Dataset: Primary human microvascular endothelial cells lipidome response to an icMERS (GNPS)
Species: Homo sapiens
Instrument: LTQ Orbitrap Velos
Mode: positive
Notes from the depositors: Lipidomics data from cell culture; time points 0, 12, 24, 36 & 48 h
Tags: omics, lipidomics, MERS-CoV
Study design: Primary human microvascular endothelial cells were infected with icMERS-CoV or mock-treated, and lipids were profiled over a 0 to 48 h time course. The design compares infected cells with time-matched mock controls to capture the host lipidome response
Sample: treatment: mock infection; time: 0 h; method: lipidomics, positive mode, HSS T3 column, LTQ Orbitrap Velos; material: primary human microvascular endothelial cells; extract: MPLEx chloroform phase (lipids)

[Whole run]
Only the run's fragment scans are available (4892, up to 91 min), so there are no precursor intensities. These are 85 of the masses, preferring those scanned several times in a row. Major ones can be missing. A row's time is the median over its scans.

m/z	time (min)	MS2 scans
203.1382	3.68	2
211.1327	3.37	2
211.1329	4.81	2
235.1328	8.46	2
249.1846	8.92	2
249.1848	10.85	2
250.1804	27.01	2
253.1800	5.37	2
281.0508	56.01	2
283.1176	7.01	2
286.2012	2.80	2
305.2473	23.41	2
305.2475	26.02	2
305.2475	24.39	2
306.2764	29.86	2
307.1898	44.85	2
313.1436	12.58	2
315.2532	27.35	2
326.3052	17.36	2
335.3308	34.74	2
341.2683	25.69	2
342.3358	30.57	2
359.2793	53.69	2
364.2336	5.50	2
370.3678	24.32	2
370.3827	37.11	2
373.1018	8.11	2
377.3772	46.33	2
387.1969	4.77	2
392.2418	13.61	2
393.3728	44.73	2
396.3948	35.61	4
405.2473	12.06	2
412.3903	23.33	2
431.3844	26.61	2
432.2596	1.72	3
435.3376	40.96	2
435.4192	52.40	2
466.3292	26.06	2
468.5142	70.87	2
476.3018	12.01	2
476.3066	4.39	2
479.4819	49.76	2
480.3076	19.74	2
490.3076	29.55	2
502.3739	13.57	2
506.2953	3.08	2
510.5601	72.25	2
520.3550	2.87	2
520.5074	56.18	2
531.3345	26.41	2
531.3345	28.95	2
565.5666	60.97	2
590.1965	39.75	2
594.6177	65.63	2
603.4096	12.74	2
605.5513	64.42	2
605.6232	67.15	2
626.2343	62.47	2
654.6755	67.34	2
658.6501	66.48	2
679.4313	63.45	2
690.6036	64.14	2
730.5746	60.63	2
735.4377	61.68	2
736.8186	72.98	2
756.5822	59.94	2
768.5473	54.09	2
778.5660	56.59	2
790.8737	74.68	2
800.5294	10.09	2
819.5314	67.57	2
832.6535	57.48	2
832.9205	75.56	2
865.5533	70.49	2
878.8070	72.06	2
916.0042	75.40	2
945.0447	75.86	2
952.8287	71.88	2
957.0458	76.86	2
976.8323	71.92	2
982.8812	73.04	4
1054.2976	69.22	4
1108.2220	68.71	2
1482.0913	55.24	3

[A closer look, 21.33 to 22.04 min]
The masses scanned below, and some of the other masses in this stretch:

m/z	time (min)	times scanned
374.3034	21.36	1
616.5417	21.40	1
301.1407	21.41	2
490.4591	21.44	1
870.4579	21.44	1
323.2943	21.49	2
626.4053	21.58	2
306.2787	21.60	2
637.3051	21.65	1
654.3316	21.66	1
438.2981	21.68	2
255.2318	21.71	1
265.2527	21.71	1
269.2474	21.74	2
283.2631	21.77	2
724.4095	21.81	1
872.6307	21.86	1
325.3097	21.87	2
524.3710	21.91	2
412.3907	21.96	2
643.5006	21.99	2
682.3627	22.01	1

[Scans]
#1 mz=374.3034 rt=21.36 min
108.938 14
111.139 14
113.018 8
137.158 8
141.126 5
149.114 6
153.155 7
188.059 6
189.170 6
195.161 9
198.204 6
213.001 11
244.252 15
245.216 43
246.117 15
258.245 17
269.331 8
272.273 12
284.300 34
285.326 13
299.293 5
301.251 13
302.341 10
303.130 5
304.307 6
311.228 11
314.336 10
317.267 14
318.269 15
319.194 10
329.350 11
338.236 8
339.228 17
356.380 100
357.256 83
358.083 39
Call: Ion formula C22H41NNaO2+; adduct and structure open. This ion alone may not settle the call. Much of the strong signal is not assigned to this ion.

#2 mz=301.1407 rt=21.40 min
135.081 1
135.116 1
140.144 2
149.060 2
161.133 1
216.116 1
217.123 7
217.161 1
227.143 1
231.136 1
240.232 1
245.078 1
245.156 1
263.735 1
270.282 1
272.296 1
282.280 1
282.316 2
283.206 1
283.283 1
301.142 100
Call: Tentative composition C16H22NaO4+. The call may need more than this one scan.
Peaks:
- m/z 135.081 C9H11O+ (C7H11NaO3 lost)
- m/z 135.116 C10H15+ (C6H7NaO4 lost)
- m/z 149.060 C9H9O2+ (C7H13NaO2 lost)
- m/z 161.133 C12H17+ (C4H5NaO4 lost)
- m/z 217.123 C14H17O2+ (C2H5NaO2 lost)
- m/z 227.143 C16H19O+
- m/z 231.136 C13H20NaO2+ (C3H2O2 lost)
- m/z 245.078 C12H14NaO4+ (C4H8 lost)
- m/z 301.142 C16H22NaO4+ (precursor)
Structure candidates for C16H22O4 [M+Na]+, most likely first:
- Dibutyl phthalate, CCCCOC(=O)c1ccccc1C(=O)OCCCC (0.14)
- Diisobutyl phthalate, CC(C)COC(=O)c1ccccc1C(=O)OCC(C)C (0.03)
- not listed (0.83)

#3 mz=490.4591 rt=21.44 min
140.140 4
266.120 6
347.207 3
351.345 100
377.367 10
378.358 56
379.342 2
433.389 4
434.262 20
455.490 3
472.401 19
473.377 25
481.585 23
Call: Ion formula C28H56N7+; adduct and structure open. A better scan would help confirm this.

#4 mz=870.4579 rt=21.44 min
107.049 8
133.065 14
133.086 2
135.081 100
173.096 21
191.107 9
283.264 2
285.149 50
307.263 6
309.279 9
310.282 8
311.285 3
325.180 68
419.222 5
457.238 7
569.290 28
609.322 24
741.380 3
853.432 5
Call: Ion C54H64NO9+, likely [M+NH4]+ of C54H60O9; structure open. Class: Benzene and substituted derivatives.
Peaks:
- m/z 107.049 C7H7O+
- m/z 133.065 C9H9O+
- m/z 135.081 C9H11O+
- m/z 173.096 C12H13O+
- m/z 191.107 C12H15O2+
- m/z 285.149 C18H21O3+
- m/z 307.263 C20H35O2+
- m/z 309.279 C20H37O2+
- m/z 325.180 C21H25O3+
- m/z 419.222 C27H31O4+
- m/z 457.238 C30H33O4+
- m/z 569.290 C36H41O6+
- m/z 609.322 C39H45O6+
- m/z 853.432 C54H61O9+ (NH3 lost)
Structure candidates for C54H60O9 [M+NH4]+, most likely first:
- CC1(C)c2ccc(cc2)OCC(O)COc2ccc(cc2)C(C)(C)c2ccc(cc2)OCC(O)COc2ccc(cc2)C(C)(C)c2ccc(cc2)OCC(O)COc2ccc1cc2 (0.16)
- CC(C)(c1ccc(O)cc1)c1ccc(OCC(O)COc2ccc(C(C)(C)c3ccc(OCC(O)COc4ccc(C(C)(C)c5ccc(OCC6CO6)cc5)cc4)cc3)cc2)cc1 (in silico) (0.06)
- C=C(C)c1ccccc1OCC(O)COc1ccc(C(C)(C)c2ccc(OCC(O)COc3ccc(C(C)(C)c4ccc(OCC(O)COc5ccccc5)cc4)cc3)cc2)cc1 (in silico) (0.03)
- not listed (0.75)

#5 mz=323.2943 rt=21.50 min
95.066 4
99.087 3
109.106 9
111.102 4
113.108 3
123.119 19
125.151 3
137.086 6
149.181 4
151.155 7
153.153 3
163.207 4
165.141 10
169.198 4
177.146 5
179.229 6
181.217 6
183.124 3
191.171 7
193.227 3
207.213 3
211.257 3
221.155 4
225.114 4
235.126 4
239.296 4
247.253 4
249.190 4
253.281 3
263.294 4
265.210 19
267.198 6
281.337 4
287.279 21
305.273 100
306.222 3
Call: Ion formula C21H39O2+; adduct and structure open. A better scan would help confirm this. Much of the strong signal is not assigned to this ion.

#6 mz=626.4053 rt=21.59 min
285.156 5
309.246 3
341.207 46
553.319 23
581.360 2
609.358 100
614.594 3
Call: Ion formula C37H56NO7+; adduct and structure open. A better scan would help confirm this. Much of the strong signal is not assigned to this ion.

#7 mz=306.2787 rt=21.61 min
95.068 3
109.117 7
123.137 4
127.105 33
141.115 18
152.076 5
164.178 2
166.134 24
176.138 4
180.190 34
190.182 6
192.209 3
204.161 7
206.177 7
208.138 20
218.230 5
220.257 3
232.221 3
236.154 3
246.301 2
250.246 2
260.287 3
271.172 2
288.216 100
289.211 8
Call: Ion formula C20H36NO+; adduct and structure open. A better scan would help confirm this. Much of the strong signal is not assigned to this ion.

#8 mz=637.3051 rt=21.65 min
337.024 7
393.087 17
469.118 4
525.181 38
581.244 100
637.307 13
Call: Neutral losses: C4H8 to 581.244. Tentative formulas, best first: C29H49O15+, score 0.49.

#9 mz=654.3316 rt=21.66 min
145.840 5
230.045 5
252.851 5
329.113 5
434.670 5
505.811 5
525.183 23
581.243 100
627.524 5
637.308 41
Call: Tentative composition C33H54NO8P2+.
Peaks:
- m/z 230.045 C12H8NO4+
- m/z 525.183 C25H35O8P2+ (C8H19N lost)
- m/z 581.243 C29H43O8P2+ (C4H11N lost)
- m/z 637.308 C33H51O8P2+ (NH3 lost)
Structure candidates for C33H50O8P2 [M+NH4]+, most likely first:
- CC(C)(C)c1ccc(OP2(=O)OCC3(CO2)COP(=O)(Oc2ccc(C(C)(C)C)cc2C(C)(C)C)OC3)c(C(C)(C)C)c1 (0.33)
- not listed (0.67)

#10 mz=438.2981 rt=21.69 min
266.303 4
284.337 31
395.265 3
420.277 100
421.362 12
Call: Ion formula C21H45NO6P+; adduct and structure open. A better scan would help confirm this. Much of the strong signal is not assigned to this ion.

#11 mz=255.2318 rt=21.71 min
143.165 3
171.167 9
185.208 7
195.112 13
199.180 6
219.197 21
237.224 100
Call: Ion C16H31O2+, likely [M+H]+ of C16H30O2; structure open.

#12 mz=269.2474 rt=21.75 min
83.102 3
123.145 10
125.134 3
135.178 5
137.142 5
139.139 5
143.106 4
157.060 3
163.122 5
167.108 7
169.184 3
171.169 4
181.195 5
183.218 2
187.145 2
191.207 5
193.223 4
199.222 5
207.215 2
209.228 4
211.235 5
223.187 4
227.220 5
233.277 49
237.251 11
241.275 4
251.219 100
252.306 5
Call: Tentative composition C17H33O2+. Much of the strong signal is not assigned to this ion.

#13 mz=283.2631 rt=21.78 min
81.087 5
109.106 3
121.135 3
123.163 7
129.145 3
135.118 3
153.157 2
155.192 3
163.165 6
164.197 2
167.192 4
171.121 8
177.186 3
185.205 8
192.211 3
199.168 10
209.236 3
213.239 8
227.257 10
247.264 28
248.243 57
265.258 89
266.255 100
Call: Ion C18H35O2+, likely [M+H]+ of C18H34O2; structure open. Much of the strong signal is not assigned to this ion.

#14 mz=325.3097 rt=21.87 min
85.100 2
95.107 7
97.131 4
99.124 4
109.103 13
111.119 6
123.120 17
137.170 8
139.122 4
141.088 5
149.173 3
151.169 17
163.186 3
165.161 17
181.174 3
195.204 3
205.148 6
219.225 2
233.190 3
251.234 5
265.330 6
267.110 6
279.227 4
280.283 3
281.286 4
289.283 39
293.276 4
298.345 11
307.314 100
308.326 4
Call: Ion formula C21H41O2+; adduct and structure open. A better scan would help confirm this. Much of the strong signal is not assigned to this ion.

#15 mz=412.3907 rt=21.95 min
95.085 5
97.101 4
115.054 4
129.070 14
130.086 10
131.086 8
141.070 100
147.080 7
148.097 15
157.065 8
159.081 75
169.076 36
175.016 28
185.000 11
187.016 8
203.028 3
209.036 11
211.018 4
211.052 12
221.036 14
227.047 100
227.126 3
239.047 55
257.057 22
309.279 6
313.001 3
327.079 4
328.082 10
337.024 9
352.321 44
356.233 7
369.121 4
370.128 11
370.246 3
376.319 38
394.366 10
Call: By mass alone: 148.097 C6H14NO3+, 141.070 C11H9+, 131.086 C10H11+, 129.070 C10H9+, 95.085 C7H11+.

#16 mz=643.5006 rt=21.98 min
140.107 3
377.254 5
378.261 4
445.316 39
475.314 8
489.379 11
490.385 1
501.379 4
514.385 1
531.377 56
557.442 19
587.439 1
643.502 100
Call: By mass alone: 140.107 C8H14NO+. Tentative formulas, best first: C34H67N4O7+, score 0.16.

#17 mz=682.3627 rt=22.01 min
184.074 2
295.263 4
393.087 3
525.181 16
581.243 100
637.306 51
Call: Neutral losses: C2H7N to 637.306. Tentative formulas, best first: C31H56NO15+, score 0.39.

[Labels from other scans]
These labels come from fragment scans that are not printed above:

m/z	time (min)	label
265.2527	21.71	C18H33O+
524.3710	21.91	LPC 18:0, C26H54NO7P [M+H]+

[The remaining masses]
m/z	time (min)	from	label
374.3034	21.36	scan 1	probably C22H41NNaO2+ (the spectrum may be mixed)
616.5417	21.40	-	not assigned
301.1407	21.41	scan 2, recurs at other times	tentatively C16H22NaO4+ (perhaps background, or a peak's tail)
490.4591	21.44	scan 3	probably C28H56N7+
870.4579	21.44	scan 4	probably C54H60O9 [M+NH4]+
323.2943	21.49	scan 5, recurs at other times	probably C21H39O2+ (the spectrum may be mixed) (perhaps background, or a peak's tail)
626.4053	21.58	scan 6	probably C37H56NO7+ (the spectrum may be mixed)
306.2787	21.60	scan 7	probably C20H36NO+ (the spectrum may be mixed)
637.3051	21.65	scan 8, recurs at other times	not assigned (perhaps background, or a peak's tail)
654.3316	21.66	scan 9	tentatively C33H54NO8P2+
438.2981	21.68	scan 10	probably C21H45NO6P+ (the spectrum may be mixed)
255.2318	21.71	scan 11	probably C16H30O2 [M+H]+
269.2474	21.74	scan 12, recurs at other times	tentatively C17H33O2+ (the spectrum may be mixed) (perhaps background, or a peak's tail)
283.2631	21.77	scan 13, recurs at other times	probably C18H34O2 [M+H]+ (the spectrum may be mixed) (perhaps background, or a peak's tail)
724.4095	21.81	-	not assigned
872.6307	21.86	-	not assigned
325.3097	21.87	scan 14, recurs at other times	probably C21H41O2+ (the spectrum may be mixed) (perhaps background, or a peak's tail)
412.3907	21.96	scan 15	not assigned
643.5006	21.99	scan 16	not assigned
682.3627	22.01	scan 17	not assigned